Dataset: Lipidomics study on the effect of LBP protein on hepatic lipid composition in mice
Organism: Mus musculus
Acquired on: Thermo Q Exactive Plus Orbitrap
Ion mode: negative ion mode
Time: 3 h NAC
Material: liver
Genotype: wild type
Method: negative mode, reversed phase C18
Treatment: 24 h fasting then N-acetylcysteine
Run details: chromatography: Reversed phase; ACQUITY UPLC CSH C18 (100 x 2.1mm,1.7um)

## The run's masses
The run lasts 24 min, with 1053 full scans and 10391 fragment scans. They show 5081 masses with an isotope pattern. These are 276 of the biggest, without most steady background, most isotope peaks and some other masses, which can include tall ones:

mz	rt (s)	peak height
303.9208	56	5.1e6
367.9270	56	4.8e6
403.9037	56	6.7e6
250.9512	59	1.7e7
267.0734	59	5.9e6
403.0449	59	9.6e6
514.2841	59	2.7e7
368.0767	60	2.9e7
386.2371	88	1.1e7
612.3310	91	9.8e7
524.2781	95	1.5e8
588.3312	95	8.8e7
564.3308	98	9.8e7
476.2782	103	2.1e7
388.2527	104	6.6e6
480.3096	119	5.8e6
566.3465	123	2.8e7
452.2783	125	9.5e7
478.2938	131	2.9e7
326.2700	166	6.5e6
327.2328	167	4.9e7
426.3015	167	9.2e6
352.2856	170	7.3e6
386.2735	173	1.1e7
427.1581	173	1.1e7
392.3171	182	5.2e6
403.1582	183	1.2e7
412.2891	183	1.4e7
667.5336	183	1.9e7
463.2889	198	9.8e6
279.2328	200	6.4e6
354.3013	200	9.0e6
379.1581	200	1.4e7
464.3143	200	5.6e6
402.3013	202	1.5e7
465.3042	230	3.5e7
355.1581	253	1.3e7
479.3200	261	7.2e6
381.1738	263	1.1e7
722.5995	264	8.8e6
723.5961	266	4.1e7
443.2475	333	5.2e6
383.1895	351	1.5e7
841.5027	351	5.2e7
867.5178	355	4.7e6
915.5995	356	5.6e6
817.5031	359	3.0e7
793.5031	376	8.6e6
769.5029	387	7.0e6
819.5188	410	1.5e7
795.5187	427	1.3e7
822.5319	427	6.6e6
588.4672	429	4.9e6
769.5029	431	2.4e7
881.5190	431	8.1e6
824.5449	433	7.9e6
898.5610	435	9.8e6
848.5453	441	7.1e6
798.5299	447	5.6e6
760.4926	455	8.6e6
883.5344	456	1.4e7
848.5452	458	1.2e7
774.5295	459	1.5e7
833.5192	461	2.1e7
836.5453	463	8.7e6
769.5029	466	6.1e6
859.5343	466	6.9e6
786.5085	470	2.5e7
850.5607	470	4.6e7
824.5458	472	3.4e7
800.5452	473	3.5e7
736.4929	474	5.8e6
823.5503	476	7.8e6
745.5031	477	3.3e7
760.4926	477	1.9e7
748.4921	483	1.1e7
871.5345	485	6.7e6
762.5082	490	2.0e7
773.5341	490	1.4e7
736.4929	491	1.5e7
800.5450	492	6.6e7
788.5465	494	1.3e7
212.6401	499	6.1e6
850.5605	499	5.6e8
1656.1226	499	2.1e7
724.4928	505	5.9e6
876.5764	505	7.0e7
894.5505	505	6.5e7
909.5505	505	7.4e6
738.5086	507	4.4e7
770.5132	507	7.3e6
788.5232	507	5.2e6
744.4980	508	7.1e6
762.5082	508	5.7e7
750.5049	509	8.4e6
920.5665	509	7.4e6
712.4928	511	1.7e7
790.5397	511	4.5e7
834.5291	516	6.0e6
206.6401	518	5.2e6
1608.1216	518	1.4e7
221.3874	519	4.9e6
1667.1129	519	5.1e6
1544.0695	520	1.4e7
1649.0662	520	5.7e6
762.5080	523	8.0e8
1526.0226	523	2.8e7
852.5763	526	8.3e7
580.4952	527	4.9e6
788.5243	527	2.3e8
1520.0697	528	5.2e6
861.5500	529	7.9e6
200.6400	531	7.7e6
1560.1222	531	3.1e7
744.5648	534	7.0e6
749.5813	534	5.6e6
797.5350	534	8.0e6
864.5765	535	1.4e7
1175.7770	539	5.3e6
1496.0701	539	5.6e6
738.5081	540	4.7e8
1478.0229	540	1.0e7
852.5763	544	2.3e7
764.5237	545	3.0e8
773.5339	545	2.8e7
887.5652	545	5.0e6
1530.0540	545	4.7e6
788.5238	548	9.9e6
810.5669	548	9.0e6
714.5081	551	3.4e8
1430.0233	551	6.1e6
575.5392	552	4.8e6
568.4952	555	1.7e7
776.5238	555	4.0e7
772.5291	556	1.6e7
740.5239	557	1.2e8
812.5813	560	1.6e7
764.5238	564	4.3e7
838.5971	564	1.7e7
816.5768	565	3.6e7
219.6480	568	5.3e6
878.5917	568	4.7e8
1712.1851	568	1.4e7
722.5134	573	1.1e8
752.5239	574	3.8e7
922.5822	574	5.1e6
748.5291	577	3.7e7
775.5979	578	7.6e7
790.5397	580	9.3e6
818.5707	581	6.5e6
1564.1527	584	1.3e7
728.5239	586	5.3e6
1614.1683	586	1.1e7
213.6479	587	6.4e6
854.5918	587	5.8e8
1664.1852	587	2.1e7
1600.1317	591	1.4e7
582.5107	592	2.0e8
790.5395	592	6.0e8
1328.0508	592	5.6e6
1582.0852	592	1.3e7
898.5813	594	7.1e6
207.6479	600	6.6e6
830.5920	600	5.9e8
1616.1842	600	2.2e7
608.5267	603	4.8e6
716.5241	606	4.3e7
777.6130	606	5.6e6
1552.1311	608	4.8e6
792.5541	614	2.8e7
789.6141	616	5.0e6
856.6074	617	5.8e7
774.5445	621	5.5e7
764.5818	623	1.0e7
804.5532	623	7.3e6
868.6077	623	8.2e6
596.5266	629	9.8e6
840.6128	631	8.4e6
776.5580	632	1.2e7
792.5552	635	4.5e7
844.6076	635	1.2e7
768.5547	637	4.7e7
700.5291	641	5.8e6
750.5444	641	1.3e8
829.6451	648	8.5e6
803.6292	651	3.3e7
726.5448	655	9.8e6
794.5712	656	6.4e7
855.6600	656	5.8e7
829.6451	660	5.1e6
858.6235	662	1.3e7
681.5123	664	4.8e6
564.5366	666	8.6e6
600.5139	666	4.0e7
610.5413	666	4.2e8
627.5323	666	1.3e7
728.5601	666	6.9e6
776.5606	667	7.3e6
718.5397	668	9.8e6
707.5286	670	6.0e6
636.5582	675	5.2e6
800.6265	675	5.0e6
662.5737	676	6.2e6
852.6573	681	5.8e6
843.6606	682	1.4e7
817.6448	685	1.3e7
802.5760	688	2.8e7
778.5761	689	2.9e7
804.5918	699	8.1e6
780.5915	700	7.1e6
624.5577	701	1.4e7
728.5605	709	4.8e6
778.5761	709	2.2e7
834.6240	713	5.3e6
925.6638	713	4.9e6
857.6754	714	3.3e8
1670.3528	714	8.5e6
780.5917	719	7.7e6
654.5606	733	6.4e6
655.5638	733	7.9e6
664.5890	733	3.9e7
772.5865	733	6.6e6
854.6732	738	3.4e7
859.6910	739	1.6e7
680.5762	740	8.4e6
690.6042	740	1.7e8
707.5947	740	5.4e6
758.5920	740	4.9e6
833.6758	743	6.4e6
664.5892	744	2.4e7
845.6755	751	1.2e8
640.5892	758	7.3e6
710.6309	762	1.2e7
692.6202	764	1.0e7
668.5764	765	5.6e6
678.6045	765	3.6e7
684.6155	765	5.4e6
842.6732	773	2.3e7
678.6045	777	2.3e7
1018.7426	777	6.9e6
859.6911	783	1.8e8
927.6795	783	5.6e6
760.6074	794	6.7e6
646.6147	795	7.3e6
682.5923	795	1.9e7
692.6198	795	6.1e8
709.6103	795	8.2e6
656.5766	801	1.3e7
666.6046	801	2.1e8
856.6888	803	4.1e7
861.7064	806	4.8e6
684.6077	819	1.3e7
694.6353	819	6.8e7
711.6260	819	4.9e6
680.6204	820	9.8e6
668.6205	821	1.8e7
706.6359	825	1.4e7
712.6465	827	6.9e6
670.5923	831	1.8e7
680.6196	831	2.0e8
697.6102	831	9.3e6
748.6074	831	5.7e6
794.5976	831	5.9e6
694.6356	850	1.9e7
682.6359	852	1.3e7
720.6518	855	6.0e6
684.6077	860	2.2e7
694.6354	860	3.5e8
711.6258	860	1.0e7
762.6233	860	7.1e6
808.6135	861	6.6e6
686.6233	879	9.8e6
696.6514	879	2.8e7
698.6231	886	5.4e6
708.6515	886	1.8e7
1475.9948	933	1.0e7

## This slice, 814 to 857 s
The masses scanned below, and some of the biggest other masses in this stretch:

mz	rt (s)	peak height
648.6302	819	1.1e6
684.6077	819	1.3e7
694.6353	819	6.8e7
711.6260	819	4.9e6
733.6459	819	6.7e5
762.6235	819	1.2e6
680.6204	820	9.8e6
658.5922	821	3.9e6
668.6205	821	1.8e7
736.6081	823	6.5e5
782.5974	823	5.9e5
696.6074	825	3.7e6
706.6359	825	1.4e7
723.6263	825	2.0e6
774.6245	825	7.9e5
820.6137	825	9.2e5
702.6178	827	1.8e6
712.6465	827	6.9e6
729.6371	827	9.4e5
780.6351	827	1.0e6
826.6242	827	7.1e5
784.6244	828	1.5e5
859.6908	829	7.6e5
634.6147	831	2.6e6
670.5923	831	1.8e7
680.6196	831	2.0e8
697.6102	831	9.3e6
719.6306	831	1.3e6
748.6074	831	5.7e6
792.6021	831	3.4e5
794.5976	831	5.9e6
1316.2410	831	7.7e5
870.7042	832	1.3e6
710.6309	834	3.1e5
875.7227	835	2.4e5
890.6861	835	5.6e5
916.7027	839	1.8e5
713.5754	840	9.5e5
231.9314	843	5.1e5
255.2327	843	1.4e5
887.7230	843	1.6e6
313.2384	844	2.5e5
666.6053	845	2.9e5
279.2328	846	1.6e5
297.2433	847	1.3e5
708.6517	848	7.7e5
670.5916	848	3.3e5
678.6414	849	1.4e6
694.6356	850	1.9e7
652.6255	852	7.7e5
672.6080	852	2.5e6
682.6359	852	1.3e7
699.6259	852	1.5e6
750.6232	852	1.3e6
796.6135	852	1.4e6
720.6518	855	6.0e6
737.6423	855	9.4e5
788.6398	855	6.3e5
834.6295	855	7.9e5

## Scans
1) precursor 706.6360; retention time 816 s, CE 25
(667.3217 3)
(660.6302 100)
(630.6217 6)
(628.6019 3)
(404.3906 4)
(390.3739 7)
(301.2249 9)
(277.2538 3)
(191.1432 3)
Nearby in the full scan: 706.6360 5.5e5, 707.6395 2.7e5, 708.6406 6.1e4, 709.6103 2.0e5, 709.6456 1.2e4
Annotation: Ion formula C44H84NO5-; adduct and structure open. Class: Sphingolipids.
Annotated peaks: 390.3739: C26H48NO-; 660.6302: C43H82NO3- (CH2O2 lost)

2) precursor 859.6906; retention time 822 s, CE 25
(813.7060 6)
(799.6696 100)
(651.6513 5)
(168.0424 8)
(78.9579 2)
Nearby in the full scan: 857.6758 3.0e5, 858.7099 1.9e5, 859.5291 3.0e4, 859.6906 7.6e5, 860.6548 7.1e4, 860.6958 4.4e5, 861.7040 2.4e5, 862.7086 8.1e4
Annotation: Level 3: SM 42:1;O2 | C47H95N2O6P | [M+HCOO]-.
Annotated peaks: 168.0424: C4H11NO4P-; 799.6696: C46H92N2O6P- (C2H4O2 lost)

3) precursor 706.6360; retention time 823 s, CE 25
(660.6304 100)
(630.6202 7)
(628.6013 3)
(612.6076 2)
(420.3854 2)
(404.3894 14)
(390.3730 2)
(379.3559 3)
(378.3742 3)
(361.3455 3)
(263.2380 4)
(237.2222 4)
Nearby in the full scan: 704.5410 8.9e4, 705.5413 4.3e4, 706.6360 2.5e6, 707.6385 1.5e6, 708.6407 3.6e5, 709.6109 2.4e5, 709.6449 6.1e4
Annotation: Ion formula C44H84NO5-; adduct and structure open.
Annotated peaks: 404.3894: C27H50NO-; 630.6202: C42H80NO2- (C2H4O3 lost); 660.6304: C43H82NO3- (CH2O2 lost)

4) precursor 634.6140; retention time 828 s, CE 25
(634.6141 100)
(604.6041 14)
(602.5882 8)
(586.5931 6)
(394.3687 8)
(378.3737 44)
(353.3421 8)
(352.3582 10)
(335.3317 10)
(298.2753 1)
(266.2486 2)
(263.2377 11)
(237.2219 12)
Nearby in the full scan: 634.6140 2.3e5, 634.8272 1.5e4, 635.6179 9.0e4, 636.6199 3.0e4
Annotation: Ion formula C41H80NO3-; adduct and structure open. Class: Sphingolipids.
Annotated peaks: 237.2219: C16H29O-; 263.2377: C18H31O-; 266.2486: C17H32NO-; 335.3317: C23H43O-; 352.3582: C23H46NO-; 353.3421: C23H45O2-; 378.3737: C25H48NO-; 394.3687: C25H48NO2-; 586.5931: C40H76NO- (CH4O2 lost); 602.5882: C40H76NO2- (CH4O lost); 604.6041: C40H78NO2- (CH2O lost); 634.6141: precursor

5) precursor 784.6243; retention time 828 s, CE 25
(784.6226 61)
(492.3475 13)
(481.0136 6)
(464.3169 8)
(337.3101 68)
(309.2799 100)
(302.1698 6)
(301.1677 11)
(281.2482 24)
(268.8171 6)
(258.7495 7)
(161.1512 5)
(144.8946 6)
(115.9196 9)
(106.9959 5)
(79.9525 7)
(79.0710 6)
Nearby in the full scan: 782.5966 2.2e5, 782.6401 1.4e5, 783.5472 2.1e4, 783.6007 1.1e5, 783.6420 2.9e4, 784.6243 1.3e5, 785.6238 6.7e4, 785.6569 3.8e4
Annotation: Ion formula C45H87NO7P-; adduct and structure open. Class: Glycerophospholipids.
Annotated peaks: 281.2482: C18H33O2-; 301.1677: C18H23NO3-•; 309.2799: C20H37O2-; 337.3101: C22H41O2-; 784.6226: precursor

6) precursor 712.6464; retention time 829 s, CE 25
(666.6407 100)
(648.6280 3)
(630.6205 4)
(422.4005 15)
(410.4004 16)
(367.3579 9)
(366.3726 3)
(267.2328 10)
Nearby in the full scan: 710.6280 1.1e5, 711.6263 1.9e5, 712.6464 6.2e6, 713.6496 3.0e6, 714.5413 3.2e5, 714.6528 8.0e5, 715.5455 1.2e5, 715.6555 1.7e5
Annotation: Ion formula C43H86NO6-; adduct and structure open. Class: Sphingolipids.
Annotated peaks: 267.2328: C17H31O2-; 367.3579: C24H47O2-; 410.4004: C26H52NO2-; 422.4005: C27H52NO2-; 666.6407: C42H84NO4- (CH2O2 lost)

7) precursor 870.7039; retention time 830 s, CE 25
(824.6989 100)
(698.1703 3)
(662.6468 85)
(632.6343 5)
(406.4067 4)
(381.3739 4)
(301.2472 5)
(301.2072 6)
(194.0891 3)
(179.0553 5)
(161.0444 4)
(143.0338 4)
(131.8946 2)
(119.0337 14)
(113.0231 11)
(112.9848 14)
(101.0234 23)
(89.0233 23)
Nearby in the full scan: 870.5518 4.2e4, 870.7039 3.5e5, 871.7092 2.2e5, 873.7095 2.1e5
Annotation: Ion formula C50H96NO10-; adduct and structure open. Class: Sphingolipids.
Annotated peaks: 101.0234: C4H5O3-; 161.0444: C6H9O5-; 179.0553: C6H11O6-; 381.3739: C25H49O2-; 632.6343: C42H82NO2-; 662.6468: C43H84NO3-; 824.6989: C49H94NO8- (CH2O2 lost)

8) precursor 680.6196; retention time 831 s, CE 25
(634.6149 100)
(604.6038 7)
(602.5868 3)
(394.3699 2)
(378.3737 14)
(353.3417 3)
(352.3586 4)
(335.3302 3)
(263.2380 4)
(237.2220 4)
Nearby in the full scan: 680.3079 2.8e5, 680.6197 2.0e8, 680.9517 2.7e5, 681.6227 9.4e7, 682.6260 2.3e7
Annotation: Comes out with scan 4, and the two masses fit one molecule, C41H81NO3, as [M-H]- there and [M+HCOO]- here. The ion is then C42H82NO5-.
Annotated peaks: 237.2220: C16H29O-; 378.3737: C25H48NO-; 604.6038: C40H78NO2- (C2H4O3 lost); 634.6149: C41H80NO3- (CH2O2 lost)

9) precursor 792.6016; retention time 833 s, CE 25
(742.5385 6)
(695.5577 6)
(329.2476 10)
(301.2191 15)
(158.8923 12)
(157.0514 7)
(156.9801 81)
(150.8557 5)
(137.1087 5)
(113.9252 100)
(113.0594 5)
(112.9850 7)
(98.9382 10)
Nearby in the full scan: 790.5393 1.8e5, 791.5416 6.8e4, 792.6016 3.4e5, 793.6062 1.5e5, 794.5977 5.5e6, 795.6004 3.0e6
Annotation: Formula: undetermined. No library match.

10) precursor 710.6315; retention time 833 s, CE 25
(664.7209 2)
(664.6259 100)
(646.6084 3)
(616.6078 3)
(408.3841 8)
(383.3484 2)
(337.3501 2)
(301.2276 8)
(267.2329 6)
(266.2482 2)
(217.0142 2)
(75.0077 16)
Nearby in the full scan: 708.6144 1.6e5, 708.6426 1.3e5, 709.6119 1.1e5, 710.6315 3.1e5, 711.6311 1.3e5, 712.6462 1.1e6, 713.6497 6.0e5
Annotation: Ion formula C43H84NO6-; adduct and structure open.
Annotated peaks: 75.0077: C2H3O3-; 267.2329: C17H31O2-; 408.3841: C26H50NO2-; 664.6259: C42H82NO4- (CH2O2 lost)

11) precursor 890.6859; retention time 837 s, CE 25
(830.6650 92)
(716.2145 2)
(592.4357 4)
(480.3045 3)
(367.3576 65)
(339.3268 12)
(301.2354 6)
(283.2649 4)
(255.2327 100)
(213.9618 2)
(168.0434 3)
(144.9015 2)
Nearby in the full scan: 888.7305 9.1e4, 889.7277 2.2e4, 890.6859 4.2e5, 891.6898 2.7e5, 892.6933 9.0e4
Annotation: Lipid: PC 16:0_24:0 (C48H96NO8P, [M+HCOO]-).
Annotated peaks: 255.2327: C16H31O2-; 339.3268: C22H43O2-; 367.3576: C24H47O2-; 592.4357: C31H63NO7P-; 830.6650: C47H93NO8P- (C2H4O2 lost)

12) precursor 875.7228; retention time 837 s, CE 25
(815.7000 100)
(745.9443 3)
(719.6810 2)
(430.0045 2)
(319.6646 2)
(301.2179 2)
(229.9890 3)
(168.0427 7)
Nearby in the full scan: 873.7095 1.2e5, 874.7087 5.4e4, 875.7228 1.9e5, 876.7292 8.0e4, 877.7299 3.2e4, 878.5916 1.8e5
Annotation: Fragments are those of a sphingomyelin. Mass fits SM 43:0;O2, C48H99N2O6P, as [M+HCOO]-.
Annotated peaks: 168.0427: C4H11NO4P-; 815.7000: C47H96N2O6P- (C2H4O2 lost)

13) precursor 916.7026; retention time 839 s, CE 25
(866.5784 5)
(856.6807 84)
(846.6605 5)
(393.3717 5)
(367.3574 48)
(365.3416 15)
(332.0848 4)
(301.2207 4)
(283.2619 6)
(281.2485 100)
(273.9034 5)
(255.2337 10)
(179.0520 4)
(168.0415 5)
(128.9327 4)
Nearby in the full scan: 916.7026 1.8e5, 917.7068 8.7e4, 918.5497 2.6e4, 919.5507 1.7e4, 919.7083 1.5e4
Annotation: Lipid: PC 18:1_24:0 (C50H98NO8P, [M+HCOO]-).
Annotated peaks: 281.2485: C18H33O2-; 365.3416: C24H45O2-; 367.3574: C24H47O2-; 846.6605: C47H93NO9P- (C4H6O lost); 856.6807: C49H95NO8P- (C2H4O2 lost)

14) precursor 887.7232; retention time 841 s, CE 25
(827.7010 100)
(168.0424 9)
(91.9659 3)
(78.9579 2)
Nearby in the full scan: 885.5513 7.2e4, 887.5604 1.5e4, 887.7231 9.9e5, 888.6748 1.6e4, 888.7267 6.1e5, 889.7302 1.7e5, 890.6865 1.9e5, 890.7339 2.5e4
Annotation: SM 44:1;O2, C49H99N2O6P, [M+HCOO]-; sphingomyelin by its class-specific fragments.
Annotated peaks: 168.0424: C4H11NO4P-; 827.7010: C48H96N2O6P- (C2H4O2 lost)

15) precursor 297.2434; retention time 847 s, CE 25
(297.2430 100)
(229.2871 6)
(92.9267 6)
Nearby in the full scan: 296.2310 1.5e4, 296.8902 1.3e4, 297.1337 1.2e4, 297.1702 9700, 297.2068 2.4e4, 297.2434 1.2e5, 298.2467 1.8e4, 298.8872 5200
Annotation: Best ion formula, uncertain: C18H33O3-. A better scan would help confirm this.

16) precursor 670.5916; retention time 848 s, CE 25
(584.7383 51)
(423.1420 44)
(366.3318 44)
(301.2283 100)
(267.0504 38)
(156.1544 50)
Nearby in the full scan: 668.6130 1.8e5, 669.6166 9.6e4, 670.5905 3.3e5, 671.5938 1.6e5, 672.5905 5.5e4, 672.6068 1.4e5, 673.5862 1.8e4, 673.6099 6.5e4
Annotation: Best ion formula, uncertain: C41H81ClNO3-. This ion alone may not settle the call.

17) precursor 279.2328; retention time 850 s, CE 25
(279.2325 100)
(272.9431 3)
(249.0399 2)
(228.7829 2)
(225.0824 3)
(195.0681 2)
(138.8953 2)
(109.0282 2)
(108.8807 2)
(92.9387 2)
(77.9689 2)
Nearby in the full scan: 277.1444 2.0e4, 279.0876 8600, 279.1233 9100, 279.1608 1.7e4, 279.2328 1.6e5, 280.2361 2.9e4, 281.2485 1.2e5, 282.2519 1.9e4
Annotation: Best ion formula, uncertain: C18H31O2-. May be an in-source fragment.

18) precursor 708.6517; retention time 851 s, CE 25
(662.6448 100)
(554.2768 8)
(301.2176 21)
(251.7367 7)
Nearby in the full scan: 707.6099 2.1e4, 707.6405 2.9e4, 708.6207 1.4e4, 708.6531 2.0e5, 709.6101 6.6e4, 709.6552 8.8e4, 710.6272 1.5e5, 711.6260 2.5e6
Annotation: Ion formula C44H86NO5-; adduct and structure open.
Annotated peaks: 301.2176: C20H29O2-; 662.6448: C43H84NO3- (CH2O2 lost)

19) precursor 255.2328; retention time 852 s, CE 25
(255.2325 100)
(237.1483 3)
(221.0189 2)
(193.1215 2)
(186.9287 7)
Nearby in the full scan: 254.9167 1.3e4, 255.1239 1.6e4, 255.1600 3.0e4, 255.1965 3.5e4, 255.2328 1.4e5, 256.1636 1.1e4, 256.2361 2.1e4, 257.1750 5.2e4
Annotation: Best ion formula, uncertain: C16H31O2-. May be an in-source fragment.

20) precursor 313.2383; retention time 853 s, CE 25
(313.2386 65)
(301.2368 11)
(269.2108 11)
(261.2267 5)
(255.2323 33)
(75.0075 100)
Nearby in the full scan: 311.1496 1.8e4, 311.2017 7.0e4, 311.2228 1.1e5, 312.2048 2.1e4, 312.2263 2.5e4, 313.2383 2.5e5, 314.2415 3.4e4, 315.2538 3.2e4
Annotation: Ion C18H33O4-, likely [M-H]- of C18H34O4; structure open.

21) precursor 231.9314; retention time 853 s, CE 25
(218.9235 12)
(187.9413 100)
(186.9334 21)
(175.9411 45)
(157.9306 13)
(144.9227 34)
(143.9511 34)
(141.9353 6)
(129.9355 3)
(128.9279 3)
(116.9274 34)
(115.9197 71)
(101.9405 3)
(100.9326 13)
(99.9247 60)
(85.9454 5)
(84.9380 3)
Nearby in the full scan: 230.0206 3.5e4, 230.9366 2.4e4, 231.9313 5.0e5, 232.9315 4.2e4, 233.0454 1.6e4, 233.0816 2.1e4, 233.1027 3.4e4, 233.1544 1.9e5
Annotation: Likely inorganic or metal-containing ion.

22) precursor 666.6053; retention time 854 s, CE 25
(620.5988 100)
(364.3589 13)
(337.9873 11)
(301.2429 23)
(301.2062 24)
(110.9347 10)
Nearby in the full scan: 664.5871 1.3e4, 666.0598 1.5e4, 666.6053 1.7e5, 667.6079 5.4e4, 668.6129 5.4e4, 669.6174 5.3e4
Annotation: Ion formula C41H80NO5-; adduct and structure open. Class: Sphingolipids. A better scan would help confirm this.
Annotated peaks: 364.3589: C24H46NO-; 620.5988: C40H78NO3- (CH2O2 lost)

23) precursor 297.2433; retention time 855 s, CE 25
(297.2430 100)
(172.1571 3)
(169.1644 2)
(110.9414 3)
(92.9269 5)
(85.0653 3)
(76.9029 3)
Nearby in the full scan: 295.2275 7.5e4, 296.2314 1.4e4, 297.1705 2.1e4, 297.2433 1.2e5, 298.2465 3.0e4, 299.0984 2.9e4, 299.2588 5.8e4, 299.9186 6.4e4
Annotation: Best ion formula, uncertain: C18H33O3-. A better scan would help confirm this.

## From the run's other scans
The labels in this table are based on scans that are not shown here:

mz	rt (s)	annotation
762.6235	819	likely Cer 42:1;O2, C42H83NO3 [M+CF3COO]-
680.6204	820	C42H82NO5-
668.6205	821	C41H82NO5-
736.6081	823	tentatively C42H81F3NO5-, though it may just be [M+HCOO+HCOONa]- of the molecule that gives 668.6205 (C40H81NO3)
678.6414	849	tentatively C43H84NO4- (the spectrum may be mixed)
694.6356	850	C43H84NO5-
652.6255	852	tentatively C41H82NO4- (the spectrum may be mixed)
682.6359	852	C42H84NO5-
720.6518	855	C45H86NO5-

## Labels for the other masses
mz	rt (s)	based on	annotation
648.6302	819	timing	probably [M-H]- of the molecule that gives 762.6235 (likely Cer 42:1;O2)
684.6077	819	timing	probably [M+Cl]- of the molecule that gives 762.6235 (likely Cer 42:1;O2)
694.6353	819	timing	probably [M+HCOO]- of the molecule that gives 762.6235 (likely Cer 42:1;O2)
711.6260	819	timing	probably [M+NO3]- of the molecule that gives 762.6235 (likely Cer 42:1;O2)
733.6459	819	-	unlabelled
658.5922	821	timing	probably [M+Cl]- of the molecule that gives 668.6205 (C40H81NO3)
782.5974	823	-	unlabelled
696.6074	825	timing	probably [M+Cl]- of the molecule that gives 706.6359 (C43H83NO3)
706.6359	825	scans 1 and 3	C44H84NO5-, which with 696.6074, 723.6263 and 774.6245 fits [M+HCOO]- of C43H83NO3
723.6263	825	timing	probably [M+NO3]- of the molecule that gives 706.6359 (C43H83NO3)
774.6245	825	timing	probably [M+HCOO+HCOONa]- of the molecule that gives 706.6359 (C43H83NO3)
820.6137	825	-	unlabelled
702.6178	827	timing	probably [M+Cl]- of the molecule that gives 712.6465 (C42H85NO4)
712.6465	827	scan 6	C43H86NO6-, which with 702.6178, 729.6371 and 780.6351 fits [M+HCOO]- of C42H85NO4
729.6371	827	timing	probably [M+NO3]- of the molecule that gives 712.6465 (C42H85NO4)
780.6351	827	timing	probably [M+HCOO+HCOONa]- of the molecule that gives 712.6465 (C42H85NO4)
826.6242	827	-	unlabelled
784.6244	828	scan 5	C45H87NO7P-
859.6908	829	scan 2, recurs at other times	SM 42:1;O2, C47H95N2O6P [M+HCOO]- (perhaps background, or a peak's tail)
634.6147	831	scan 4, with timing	probably [M-H]- of the molecule that gives 680.6196 (C41H81NO3)
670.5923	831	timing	probably [M+Cl]- of the molecule that gives 680.6196 (C41H81NO3)
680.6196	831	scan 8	C42H82NO5-, which with 634.6147, 670.5923, 697.6102 and 748.6074 fits [M+HCOO]- of C41H81NO3
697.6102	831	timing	probably [M+NO3]- of the molecule that gives 680.6196 (C41H81NO3)
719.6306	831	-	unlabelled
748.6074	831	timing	probably [M+HCOO+HCOONa]- of the molecule that gives 680.6196 (C41H81NO3)
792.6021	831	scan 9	unlabelled
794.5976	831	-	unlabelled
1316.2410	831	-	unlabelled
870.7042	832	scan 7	C50H96NO10-
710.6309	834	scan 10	C43H84NO6-
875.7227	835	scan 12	SM 43:0;O2, C48H99N2O6P [M+HCOO]-
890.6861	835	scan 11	PC 16:0_24:0, C48H96NO8P [M+HCOO]-
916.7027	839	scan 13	PC 18:1_24:0, C50H98NO8P [M+HCOO]-
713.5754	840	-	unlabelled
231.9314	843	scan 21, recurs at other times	probably an inorganic or metal-containing ion (perhaps background, or a peak's tail)
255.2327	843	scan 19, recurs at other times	tentatively C16H31O2- (perhaps background, or a peak's tail)
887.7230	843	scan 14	SM 44:1;O2, C49H99N2O6P [M+HCOO]-
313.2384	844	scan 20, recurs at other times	probably C18H34O4 [M-H]- (perhaps background, or a peak's tail)
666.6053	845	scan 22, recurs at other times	probably C41H80NO5- (perhaps background, or a peak's tail)
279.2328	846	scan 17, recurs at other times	tentatively C18H31O2- (perhaps background, or a peak's tail)
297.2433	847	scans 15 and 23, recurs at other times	tentatively C18H33O3- (perhaps background, or a peak's tail)
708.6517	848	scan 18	C44H86NO5-
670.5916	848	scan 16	tentatively C41H81ClNO3-
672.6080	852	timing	probably [M+Cl]- of the molecule that gives 682.6359 (C41H83NO3)
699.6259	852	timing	probably [M+NO3]- of the molecule that gives 682.6359 (C41H83NO3)
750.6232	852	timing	probably [M+HCOO+HCOONa]- of the molecule that gives 682.6359 (C41H83NO3)
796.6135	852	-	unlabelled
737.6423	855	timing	probably [M+NO3]- of the molecule that gives 720.6518 (C44H85NO3)
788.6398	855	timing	probably [M+HCOO+HCOONa]- of the molecule that gives 720.6518 (C44H85NO3)
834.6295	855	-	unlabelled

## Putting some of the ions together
- At 819 s, 5 masses probably come from one molecule, likely Cer 42:1;O2 (C42H83NO3): 762.6235 [M+CF3COO]-, 648.6302 [M-H]-, 694.6353 [M+HCOO]-, 684.6077 [M+Cl]- and 711.6260 [M+NO3]-.
- At 821 s, 2 masses probably come from one molecule, C40H81NO3: 668.6205 [M+HCOO]- and 658.5922 [M+Cl]-.
- At 825 s, 4 masses probably come from one molecule, C43H83NO3: 706.6359 [M+HCOO]-, 696.6074 [M+Cl]-, 723.6263 [M+NO3]- and 774.6245 [M+HCOO+HCOONa]-.
- At 827 s, 4 masses probably come from one molecule, C42H85NO4: 712.6465 [M+HCOO]-, 702.6178 [M+Cl]-, 729.6371 [M+NO3]- and 780.6351 [M+HCOO+HCOONa]-.
- At 831 s, 5 masses probably come from one molecule, C41H81NO3: 680.6196 [M+HCOO]-, 634.6147 [M-H]-, 670.5923 [M+Cl]-, 697.6102 [M+NO3]- and 748.6074 [M+HCOO+HCOONa]-.
- At 852 s, 4 masses probably come from one molecule, C41H83NO3: 682.6359 [M+HCOO]-, 672.6080 [M+Cl]-, 699.6259 [M+NO3]- and 750.6232 [M+HCOO+HCOONa]-.
- At 855 s, 3 masses probably come from one molecule, C44H85NO3: 720.6518 [M+HCOO]-, 737.6423 [M+NO3]- and 788.6398 [M+HCOO+HCOONa]-.